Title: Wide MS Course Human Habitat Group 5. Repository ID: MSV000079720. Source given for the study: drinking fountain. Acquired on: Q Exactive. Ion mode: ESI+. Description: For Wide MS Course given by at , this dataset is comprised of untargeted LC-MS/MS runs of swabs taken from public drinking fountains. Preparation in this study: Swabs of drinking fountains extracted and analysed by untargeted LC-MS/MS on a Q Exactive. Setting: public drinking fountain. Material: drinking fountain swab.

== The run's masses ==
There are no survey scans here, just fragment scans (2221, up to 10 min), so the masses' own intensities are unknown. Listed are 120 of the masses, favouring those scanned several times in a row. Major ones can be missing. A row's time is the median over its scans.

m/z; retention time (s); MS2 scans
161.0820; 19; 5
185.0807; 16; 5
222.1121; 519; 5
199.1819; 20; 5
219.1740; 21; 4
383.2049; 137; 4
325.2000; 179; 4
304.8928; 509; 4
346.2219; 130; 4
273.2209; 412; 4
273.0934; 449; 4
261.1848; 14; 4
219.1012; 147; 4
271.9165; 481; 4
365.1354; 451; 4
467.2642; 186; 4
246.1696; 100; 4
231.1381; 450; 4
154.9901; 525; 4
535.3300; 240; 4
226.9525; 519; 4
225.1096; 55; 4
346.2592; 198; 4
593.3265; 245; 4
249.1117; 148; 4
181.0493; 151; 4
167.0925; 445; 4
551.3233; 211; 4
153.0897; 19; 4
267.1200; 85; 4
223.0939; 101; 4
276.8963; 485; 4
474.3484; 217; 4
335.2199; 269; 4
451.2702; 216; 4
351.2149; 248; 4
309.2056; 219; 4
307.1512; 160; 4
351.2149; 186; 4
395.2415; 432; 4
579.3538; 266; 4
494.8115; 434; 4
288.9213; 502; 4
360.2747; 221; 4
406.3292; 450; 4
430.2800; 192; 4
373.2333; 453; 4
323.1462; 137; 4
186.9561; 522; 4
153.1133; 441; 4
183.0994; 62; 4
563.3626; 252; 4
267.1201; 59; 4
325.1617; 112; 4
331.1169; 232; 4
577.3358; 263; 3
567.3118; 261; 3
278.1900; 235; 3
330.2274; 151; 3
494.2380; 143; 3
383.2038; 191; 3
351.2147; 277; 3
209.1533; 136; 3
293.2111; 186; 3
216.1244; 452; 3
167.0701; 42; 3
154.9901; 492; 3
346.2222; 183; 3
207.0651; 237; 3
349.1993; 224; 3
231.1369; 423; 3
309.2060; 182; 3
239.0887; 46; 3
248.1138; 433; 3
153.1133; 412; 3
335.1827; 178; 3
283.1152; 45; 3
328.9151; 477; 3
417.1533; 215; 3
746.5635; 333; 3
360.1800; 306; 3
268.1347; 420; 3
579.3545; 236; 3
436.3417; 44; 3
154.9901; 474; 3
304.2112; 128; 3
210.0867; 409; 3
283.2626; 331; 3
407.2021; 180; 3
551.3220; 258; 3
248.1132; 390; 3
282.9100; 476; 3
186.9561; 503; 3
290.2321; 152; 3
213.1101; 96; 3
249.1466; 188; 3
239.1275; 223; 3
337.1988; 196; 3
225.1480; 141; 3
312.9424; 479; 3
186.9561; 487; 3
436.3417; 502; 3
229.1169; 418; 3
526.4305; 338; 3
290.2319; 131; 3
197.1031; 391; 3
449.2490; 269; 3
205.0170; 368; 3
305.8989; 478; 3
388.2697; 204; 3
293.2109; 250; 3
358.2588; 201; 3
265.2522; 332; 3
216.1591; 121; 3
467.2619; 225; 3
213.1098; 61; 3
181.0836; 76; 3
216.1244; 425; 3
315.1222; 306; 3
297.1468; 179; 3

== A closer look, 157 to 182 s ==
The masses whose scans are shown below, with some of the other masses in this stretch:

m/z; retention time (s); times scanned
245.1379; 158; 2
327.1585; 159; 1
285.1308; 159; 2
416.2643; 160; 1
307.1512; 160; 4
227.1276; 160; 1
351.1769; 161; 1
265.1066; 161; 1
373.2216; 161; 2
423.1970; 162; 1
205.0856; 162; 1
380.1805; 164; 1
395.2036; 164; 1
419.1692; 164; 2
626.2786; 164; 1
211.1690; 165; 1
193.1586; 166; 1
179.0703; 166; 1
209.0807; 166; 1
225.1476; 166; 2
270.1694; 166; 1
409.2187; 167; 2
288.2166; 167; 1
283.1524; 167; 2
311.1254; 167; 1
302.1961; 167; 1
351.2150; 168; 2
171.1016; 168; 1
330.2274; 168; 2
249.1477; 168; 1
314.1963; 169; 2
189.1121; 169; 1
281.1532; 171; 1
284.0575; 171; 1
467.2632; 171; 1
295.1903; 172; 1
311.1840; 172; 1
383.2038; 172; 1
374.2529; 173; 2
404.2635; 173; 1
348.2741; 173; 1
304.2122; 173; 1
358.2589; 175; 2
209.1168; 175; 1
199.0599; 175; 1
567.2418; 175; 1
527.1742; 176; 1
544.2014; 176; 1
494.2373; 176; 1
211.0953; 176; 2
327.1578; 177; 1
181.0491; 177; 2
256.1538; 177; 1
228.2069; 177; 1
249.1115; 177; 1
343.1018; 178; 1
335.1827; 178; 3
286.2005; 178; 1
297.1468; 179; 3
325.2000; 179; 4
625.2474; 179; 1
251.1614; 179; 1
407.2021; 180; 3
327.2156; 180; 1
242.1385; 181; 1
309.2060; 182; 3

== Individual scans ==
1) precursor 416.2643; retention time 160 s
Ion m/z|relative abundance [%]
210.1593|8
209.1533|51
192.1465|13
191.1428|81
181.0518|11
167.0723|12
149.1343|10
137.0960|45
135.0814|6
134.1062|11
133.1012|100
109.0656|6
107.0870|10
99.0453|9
Ion C21H38NO7+, likely [M+NH4]+ of C21H34O7; structure open. Confidence 0.70.
Peaks:
  109.0656 = C7H9O+
  133.1012 = C10H13+
  135.0814 = C9H11O+
  137.0960 = C9H13O+
  167.0723 = C12H9N+•
  181.0518 = C12H7NO+•
  191.1428 = C13H19O+
  209.1533 = C13H21O2+

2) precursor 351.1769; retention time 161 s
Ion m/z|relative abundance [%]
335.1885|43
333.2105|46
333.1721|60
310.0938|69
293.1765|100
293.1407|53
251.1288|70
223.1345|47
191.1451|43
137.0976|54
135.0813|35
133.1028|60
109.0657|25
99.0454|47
Small ions: 135.0813 C9H11O+, 109.0657 C7H9O+. Formula: undetermined. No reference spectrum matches.

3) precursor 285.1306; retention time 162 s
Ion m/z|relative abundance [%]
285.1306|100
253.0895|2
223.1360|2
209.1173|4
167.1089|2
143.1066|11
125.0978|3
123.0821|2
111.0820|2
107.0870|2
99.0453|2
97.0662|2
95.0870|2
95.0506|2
Ion formula C12H22NaO6+; adduct and structure open. Another ion of the same compound would help confirm this.

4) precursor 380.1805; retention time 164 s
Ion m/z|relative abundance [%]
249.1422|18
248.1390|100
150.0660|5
Likely CCCCCC(=O)Cc1cnc2ccn(C3OC(CO)C(O)C3O)c(=O)n12 (C18H25N3O6, [M+H]+). Confidence 0.76. Class: Pyrimidine nucleosides.
Peaks:
  150.0660 = C7H8N3O+
  248.1390 = C13H18N3O2+
Structure candidates for C18H25N3O6 [M+H]+, most likely first:
  CCCCCC(=O)Cc1cnc2ccn(C3OC(CO)C(O)C3O)c(=O)n12, p=0.76
  not listed, p=0.24

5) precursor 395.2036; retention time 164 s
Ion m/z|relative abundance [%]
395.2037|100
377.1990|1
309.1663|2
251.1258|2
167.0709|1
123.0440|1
Tentative composition C19H32NaO7+. Confidence 0.72.
Peaks:
  123.0440 = C7H7O2+
  167.0709 = C9H11O3+
  251.1258 = C12H20NaO4+
  309.1663 = C15H26NaO5+ (loss of C4H6O2)
  395.2037 = precursor

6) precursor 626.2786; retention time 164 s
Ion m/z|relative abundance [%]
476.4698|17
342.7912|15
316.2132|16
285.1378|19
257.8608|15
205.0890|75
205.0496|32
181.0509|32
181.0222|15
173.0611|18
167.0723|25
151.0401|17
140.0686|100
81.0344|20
Ion formula C30H44NO13+; adduct and structure open. A better scan would help confirm this.

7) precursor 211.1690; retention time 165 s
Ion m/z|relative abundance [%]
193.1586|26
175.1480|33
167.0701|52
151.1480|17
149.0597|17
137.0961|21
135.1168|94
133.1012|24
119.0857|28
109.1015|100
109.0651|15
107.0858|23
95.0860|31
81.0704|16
Ion C13H23O2+, likely [M+H]+ of C13H22O2; structure open. Confidence 0.82.
Peaks:
  81.0704 = C6H9+
  95.0860 = C7H11+
  107.0858 = C8H11+
  109.0651 = C7H9O+
  109.1015 = C8H13+
  133.1012 = C10H13+
  135.1168 = C10H15+ (loss of C3H8O2)
  137.0961 = C9H13O+ (loss of C4H10O)
  151.1480 = C11H19+ (loss of C2H4O2)
  175.1480 = C13H19+ (loss of 2 H2O)
  193.1586 = C13H21O+ (loss of H2O)

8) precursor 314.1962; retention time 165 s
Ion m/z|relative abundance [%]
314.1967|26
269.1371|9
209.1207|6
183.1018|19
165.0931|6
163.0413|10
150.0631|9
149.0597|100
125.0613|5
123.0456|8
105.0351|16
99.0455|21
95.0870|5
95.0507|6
Ion C16H28NO5+, likely [M+NH4]+ of C16H24O5; structure open. A better scan would help confirm this. Confidence 0.72.
Peaks:
  149.0597 = C9H9O2+
  183.1018 = C10H15O3+
  314.1967 = precursor

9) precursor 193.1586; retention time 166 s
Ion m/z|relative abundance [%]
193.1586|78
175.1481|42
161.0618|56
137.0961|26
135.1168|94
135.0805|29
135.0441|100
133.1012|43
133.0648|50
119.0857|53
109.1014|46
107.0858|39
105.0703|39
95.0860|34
Appears at about the same time as scan 7, and together they fit one molecule, C13H22O2, as [M+H]+ there and [M+H-H2O]+ here. The ion is then C13H21O+.
Peaks:
  95.0860 = C7H11+ (loss of C6H10O)
  105.0703 = C8H9+ (loss of C5H12O)
  107.0858 = C8H11+ (loss of C5H10O)
  109.1014 = C8H13+ (loss of C5H8O)
  119.0857 = C9H11+ (loss of C4H10O)
  133.1012 = C10H13+ (loss of C3H8O)
  135.0805 = C9H11O+ (loss of C4H10)
  135.1168 = C10H15+ (loss of C3H6O)
  137.0961 = C9H13O+ (loss of C4H8)
  175.1481 = C13H19+ (loss of H2O)
  193.1586 = precursor
Structure candidates for C13H20O [M+H]+, most likely first:
  Ionone, CC(=O)C=CC1C(C)=CCCC1(C)C, p=0.12
  not listed, p=0.88

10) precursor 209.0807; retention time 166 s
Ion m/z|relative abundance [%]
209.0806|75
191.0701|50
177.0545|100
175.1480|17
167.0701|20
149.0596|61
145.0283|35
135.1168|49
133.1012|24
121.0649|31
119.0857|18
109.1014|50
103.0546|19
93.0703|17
Ion formula C11H13O4+; adduct and structure open. Confidence 1.00.
Peaks:
  93.0703 = C7H9+
  103.0546 = C8H7+
  109.1014 = C8H13+ (loss of C3O4)
  119.0857 = C9H11+ (loss of C2H2O4)
  121.0649 = C8H9O+ (loss of C3H4O3)
  145.0283 = C9H5O2+
  149.0596 = C9H9O2+ (loss of C2H4O2)
  167.0701 = C9H11O3+ (loss of C2H2O)
  177.0545 = C10H9O3+ (loss of CH4O)
  191.0701 = C11H11O3+ (loss of H2O)
  209.0806 = precursor

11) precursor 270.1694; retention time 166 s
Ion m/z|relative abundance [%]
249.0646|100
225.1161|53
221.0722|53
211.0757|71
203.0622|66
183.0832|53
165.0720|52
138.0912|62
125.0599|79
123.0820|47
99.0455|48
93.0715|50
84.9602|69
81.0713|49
Small ions: 125.0599 C7H9O2+. Formula: undetermined. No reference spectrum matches.

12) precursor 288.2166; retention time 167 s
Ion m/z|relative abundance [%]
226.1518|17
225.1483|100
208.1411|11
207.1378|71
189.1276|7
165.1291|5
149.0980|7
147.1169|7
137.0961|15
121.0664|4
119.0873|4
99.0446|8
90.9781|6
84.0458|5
Tentative composition C15H30NO4+. A better scan would help confirm this. Confidence 0.87.
Peaks:
  99.0446 = C5H7O2+
  137.0961 = C9H13O+
  147.1169 = C11H15+
  189.1276 = C13H17O+
  207.1378 = C13H19O2+
  225.1483 = C13H21O3+

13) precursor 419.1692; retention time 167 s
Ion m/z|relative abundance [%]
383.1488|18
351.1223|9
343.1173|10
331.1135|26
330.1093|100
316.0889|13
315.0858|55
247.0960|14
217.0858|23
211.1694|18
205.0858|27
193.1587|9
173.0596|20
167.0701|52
[M+H]+ of C22H26O8; probably syringaresinol, COc1cc(C2OCC3C(c4cc(OC)c(O)c(OC)c4)OCC23)cc(OC)c1O or a near isomer. Confidence 0.78.
Peaks:
  167.0701 = C9H11O3+
  173.0596 = C11H9O2+
  193.1587 = C13H21O+
  205.0858 = C12H13O3+
  217.0858 = C13H13O3+
  247.0960 = C14H15O4+
  315.0858 = C17H15O6+
  330.1093 = C18H18O6+•
  343.1173 = C19H19O6+ (loss of C3H8O2)
  351.1223 = C21H19O5+
  383.1488 = C22H23O6+ (loss of 2 H2O)
Structure candidates for C22H26O8 [M+H]+, most likely first:
  syringaresinol, COc1cc(C2OCC3C(c4cc(OC)c(O)c(OC)c4)OCC23)cc(OC)c1O, p=0.44
  not listed, p=0.56

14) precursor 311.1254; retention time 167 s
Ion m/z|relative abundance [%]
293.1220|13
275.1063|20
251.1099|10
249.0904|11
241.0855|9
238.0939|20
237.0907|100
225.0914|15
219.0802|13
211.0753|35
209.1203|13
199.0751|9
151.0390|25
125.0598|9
Losses from the precursor: 2 H2O to 275.1063. Small ions: 125.0598 C7H9O2+. Formula: undetermined. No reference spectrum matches.

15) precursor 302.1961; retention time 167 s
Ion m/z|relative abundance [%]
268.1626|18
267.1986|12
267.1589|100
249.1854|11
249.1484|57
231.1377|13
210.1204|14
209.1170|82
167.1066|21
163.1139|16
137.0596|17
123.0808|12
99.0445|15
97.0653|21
Ion C15H28NO5+, likely [M+NH4]+ of C15H24O5; structure open. Confidence 0.96.
Peaks:
  97.0653 = C6H9O+
  99.0445 = C5H7O2+
  137.0596 = C8H9O2+
  167.1066 = C10H15O2+
  209.1170 = C12H17O3+
  231.1377 = C15H19O2+
  249.1484 = C15H21O3+ (loss of 2 H2O + NH3)
  267.1589 = C15H23O4+ (loss of H2O + NH3)

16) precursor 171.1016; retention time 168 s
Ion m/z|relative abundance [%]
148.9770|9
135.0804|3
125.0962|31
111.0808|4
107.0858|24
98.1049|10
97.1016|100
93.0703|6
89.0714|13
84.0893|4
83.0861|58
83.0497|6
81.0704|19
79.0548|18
Ion formula C9H15O3+; adduct and structure open. Confidence 1.00.
Peaks:
  79.0548 = C6H7+ (loss of C3H8O3)
  81.0704 = C6H9+ (loss of C3H6O3)
  83.0497 = C5H7O+ (loss of C4H8O2)
  83.0861 = C6H11+ (loss of C3H4O3)
  93.0703 = C7H9+ (loss of C2H6O3)
  97.1016 = C7H13+ (loss of C2H2O3)
  107.0858 = C8H11+ (loss of CH2O2 + H2O)

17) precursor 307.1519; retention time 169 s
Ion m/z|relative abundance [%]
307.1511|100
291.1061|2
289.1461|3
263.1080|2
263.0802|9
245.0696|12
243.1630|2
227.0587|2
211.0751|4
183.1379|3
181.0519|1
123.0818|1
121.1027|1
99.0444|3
Tentative composition C15H24NaO5+. A better scan would help confirm this.

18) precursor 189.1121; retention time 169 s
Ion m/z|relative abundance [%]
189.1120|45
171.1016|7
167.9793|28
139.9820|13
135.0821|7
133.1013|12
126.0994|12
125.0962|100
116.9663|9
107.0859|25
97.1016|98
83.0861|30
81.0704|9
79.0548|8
Ion formula C9H17O4+; adduct and structure open. Confidence 1.00.
Peaks:
  79.0548 = C6H7+
  81.0704 = C6H9+
  83.0861 = C6H11+
  97.1016 = C7H13+ (loss of C2H4O4)
  107.0859 = C8H11+
  171.1016 = C9H15O3+ (loss of H2O)
  189.1120 = precursor

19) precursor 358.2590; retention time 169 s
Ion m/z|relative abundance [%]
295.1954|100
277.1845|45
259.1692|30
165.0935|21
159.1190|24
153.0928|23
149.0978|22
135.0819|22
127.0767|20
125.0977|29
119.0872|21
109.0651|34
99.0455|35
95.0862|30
Tentative composition C19H36NO5+. A better scan would help confirm this. Some main peaks are unassigned, so the spectrum may be mixed.

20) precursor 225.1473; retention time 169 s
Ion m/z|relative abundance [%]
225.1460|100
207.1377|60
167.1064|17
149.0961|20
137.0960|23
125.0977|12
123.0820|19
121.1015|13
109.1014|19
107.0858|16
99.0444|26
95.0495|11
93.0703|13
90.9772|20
Losses from the precursor: H2O to 207.1377. Candidate ion formulas, none certain: C13H21O3+, score 0.81. Assuming C13H21O3+: fragments: 207.1377 C13H19O2+, 167.1064 C10H15O2+, 149.0961 C10H13O+, 137.0960 C9H13O+, 121.1015 C9H13+, 109.1014 C8H13+, 107.0858 C8H11+, 99.0444 C5H7O2+, 95.0495 C6H7O+, 93.0703 C7H9+. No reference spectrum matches. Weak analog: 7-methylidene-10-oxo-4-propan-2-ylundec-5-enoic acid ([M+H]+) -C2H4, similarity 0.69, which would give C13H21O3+.

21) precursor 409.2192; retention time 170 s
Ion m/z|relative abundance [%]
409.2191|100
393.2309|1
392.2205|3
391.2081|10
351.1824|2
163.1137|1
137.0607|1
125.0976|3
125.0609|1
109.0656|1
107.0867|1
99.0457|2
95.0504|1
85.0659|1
Tentative composition C20H34NaO7+. Confidence 0.83.
Peaks:
  85.0659 = C5H9O+
  109.0656 = C7H9O+
  137.0607 = C8H9O2+
  391.2081 = C20H32NaO6+ (loss of H2O)
  409.2191 = precursor

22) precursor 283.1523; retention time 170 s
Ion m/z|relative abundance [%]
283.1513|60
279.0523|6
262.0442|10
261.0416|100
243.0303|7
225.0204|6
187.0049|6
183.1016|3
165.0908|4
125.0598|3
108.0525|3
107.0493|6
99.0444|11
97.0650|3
Small ions: 107.0493 C7H7O+, 99.0444 C5H7O2+. Formula: undetermined. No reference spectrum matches.

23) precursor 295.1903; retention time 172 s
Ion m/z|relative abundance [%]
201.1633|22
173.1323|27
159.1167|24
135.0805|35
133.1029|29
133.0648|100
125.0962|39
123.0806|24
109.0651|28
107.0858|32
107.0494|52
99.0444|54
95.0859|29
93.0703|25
Ion C17H27O4+, likely [M+H]+ of C17H26O4; structure open. Confidence 0.97.
Peaks:
  93.0703 = C7H9+
  95.0859 = C7H11+
  99.0444 = C5H7O2+
  107.0494 = C7H7O+
  107.0858 = C8H11+
  109.0651 = C7H9O+
  133.0648 = C9H9O+
  135.0805 = C9H11O+
  159.1167 = C12H15+
  173.1323 = C13H17+
  201.1633 = C15H21+ (loss of C2H6O4)

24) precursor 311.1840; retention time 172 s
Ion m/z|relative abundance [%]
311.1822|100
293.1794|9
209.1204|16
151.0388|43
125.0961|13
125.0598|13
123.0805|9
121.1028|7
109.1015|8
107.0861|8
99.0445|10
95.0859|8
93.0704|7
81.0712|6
Small ions: 125.0598 C7H9O2+, 109.1015 C8H13+, 107.0861 C8H11+, 99.0445 C5H7O2+, 95.0859 C7H11+, 93.0704 C7H9+. Formula: undetermined. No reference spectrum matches.

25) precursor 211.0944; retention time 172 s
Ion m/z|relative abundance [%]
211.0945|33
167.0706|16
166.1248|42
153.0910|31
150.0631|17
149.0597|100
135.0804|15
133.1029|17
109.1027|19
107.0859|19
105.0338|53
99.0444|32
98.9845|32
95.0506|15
Tentative composition C9H16NaO4+. Another ion of the same compound would help confirm this.

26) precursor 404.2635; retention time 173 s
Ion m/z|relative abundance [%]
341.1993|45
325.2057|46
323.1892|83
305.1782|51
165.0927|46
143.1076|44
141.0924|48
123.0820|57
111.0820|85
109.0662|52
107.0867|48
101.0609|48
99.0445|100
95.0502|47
Tentative composition C20H38NO7+.

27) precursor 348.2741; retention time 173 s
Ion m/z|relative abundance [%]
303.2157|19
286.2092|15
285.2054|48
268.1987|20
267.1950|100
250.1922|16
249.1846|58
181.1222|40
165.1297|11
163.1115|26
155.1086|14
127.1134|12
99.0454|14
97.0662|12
Ion C18H38NO5+, likely [M+NH4]+ of C18H34O5; structure open. Confidence 0.93.
Peaks:
  163.1115 = C11H15O+
  181.1222 = C11H17O2+
  249.1846 = C16H25O2+
  250.1922 = C16H26O2+•
  267.1950 = C16H27O3+
  285.2054 = C16H29O4+
  303.2157 = C16H31O5+ (loss of C2H7N)

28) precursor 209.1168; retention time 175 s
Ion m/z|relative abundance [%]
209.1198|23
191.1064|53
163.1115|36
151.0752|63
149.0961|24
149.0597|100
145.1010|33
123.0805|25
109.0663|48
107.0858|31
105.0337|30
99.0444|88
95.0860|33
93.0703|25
Ion formula C12H17O3+; adduct and structure open. Confidence 1.00.
Peaks:
  93.0703 = C7H9+
  95.0860 = C7H11+
  99.0444 = C5H7O2+
  105.0337 = C7H5O+
  107.0858 = C8H11+
  145.1010 = C11H13+ (loss of CH2O2 + H2O)
  149.0597 = C9H9O2+ (loss of C3H8O)
  149.0961 = C10H13O+ (loss of C2H4O2)
  151.0752 = C9H11O2+ (loss of C3H6O)
  163.1115 = C11H15O+ (loss of CH2O2)
  191.1064 = C12H15O2+ (loss of H2O)
  209.1198 = precursor

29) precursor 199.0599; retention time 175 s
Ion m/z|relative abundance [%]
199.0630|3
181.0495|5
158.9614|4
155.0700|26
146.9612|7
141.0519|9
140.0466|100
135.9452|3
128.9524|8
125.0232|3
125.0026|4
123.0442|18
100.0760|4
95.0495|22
Tentatively Syringic acid, COc1cc(C(=O)O)cc(OC)c1O or a related isomer (C9H10O5, [M+H]+). Confidence 0.54.
Peaks:
  95.0495 = C6H7O+
  123.0442 = C7H7O2+ (loss of C2H4O3)
  140.0466 = C7H8O3+•
  155.0700 = C8H11O3+ (loss of CO2)
  181.0495 = C9H9O4+ (loss of H2O)
Structure candidates for C9H10O5 [M+H]+, most likely first:
  Syringic acid, COc1cc(C(=O)O)cc(OC)c1O, p=0.31
  3-Hydroxy-4,5-dimethoxybenzoic acid, COc1cc(C(=O)O)cc(O)c1OC, p=0.18
  not listed, p=0.51

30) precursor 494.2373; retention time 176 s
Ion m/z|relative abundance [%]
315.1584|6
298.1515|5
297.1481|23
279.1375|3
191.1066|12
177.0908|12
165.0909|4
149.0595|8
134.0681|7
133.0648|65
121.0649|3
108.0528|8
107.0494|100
[M+NH4]+ of 1,7-bis(4-hydroxyphenyl)-5-[(2R,3R,4S,5S,6R)-3,4,5-trihydroxy-6-(hydroxymethyl)oxan-2-yl]oxyheptan-3-one (C25H32O9); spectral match. O=C(CCc1ccc(O)cc1)CC(CCc1ccc(O)cc1)OC1OC(CO)C(O)C(O)C1O Stereochemistry is not determined.
Peaks:
  107.0494 = C7H7O+
  121.0649 = C8H9O+
  133.0648 = C9H9O+
  149.0595 = C9H9O2+
  165.0909 = C10H13O2+
  177.0908 = C11H13O2+
  191.1066 = C12H15O2+
  297.1481 = C19H21O3+
  315.1584 = C19H23O4+

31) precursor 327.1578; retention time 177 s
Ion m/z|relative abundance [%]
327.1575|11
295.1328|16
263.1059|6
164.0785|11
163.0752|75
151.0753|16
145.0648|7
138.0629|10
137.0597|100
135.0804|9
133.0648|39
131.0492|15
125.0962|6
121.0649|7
Ion formula C20H23O4+; adduct and structure open. Confidence 1.00.
Peaks:
  121.0649 = C8H9O+
  131.0492 = C9H7O+
  133.0648 = C9H9O+
  135.0804 = C9H11O+
  137.0597 = C8H9O2+
  145.0648 = C10H9O+
  151.0753 = C9H11O2+
  163.0752 = C10H11O2+
  263.1059 = C18H15O2+
  295.1328 = C19H19O3+ (loss of CH4O)
  327.1575 = precursor

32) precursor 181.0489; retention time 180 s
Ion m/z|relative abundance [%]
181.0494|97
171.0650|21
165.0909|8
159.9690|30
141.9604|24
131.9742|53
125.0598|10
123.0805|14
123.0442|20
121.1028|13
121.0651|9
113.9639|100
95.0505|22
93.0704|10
Ion formula C9H9O4+; adduct and structure open. May be an in-source fragment. Some main peaks are unassigned, so the spectrum may be mixed.

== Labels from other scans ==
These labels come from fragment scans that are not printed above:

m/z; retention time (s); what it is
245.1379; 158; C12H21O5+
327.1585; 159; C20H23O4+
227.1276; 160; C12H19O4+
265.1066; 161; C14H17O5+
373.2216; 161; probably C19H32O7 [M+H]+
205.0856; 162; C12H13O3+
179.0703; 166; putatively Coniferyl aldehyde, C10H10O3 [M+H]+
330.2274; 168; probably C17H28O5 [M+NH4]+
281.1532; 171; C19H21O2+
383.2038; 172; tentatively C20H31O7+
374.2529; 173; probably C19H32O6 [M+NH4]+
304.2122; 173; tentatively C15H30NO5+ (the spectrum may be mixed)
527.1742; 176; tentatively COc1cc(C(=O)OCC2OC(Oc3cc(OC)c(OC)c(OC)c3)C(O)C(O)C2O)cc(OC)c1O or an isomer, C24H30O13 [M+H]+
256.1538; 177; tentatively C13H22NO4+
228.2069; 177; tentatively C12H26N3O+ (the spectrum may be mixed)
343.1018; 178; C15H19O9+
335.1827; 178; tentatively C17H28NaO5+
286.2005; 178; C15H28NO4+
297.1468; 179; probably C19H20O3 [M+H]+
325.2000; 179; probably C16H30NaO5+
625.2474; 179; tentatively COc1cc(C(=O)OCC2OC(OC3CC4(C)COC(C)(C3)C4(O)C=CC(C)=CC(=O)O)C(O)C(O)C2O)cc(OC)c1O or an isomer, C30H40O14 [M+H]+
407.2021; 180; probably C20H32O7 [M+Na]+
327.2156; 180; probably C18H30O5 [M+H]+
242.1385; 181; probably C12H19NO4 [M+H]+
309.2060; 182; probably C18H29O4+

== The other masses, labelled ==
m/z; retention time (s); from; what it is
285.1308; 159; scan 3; probably C12H22NaO6+
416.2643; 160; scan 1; probably C21H34O7 [M+NH4]+
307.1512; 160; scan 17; tentatively C15H24NaO5+
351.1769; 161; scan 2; unknown
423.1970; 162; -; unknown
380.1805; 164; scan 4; likely CCCCCC(=O)Cc1cnc2ccn(C3OC(CO)C(O)C3O)c(=O)n12, C18H25N3O6 [M+H]+
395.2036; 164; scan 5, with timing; probably [M+Na]+ of the molecule that gives 373.2216 (C19H32O7)
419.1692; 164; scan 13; likely syringaresinol or an isomer, C22H26O8 [M+H]+
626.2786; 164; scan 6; probably C30H44NO13+
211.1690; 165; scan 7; probably C13H22O2 [M+H]+
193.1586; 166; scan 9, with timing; probably [M+H-H2O]+ of the molecule that gives 211.1690 (C13H22O2)
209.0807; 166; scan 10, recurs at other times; C11H13O4+ (perhaps background, or a peak's tail)
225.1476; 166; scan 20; unknown
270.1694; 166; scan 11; unknown
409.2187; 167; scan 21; tentatively C20H34NaO7+
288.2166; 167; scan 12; tentatively C15H30NO4+
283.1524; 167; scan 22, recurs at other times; unknown (perhaps background, or a peak's tail)
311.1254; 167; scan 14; unknown
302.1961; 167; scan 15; probably C15H24O5 [M+NH4]+
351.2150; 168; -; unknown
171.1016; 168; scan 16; C9H15O3+
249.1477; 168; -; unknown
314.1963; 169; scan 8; probably C16H24O5 [M+NH4]+
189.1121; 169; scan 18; C9H17O4+
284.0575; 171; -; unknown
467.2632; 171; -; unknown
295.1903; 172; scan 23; probably C17H26O4 [M+H]+
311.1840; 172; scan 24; unknown
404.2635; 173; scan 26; tentatively C20H38NO7+
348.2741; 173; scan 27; probably C18H34O5 [M+NH4]+
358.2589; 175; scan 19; tentatively C19H36NO5+ (the spectrum may be mixed)
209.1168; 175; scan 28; C12H17O3+
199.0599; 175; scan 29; tentatively Syringic acid or an isomer, C9H10O5 [M+H]+
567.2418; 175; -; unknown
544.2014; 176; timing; probably [M+NH4]+ of the molecule that gives 527.1742 (C24H30O13)
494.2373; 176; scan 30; putatively 1,7-bis(4-hydroxyphenyl)-5-[(2R,3R,4S,5S,6R)-3,4,5-trihydroxy-6-(hydroxymethyl)oxan-2-yl]oxyheptan-3-one or an isomer, C25H32O9 [M+NH4]+
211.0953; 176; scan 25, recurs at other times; tentatively C9H16NaO4+ (perhaps background, or a peak's tail)
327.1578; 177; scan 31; C20H23O4+
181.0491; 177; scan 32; probably C9H9O4+ (the spectrum may be mixed)
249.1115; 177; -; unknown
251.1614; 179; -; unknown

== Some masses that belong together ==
- At 161 s, 2 masses probably come from one molecule, C19H32O7: 373.2216 [M+H]+ and 395.2036 [M+Na]+.
- At 165 s, 2 masses probably come from one molecule, C13H22O2: 211.1690 [M+H]+ and 193.1586 [M+H-H2O]+.
- At 176 s, 2 masses probably come from one molecule, tentatively COc1cc(C(=O)OCC2OC(Oc3cc(OC)c(OC)c(OC)c3)C(O)C(O)C2O)cc(OC)c1O or an isomer (C24H30O13): 527.1742 [M+H]+ and 544.2014 [M+NH4]+.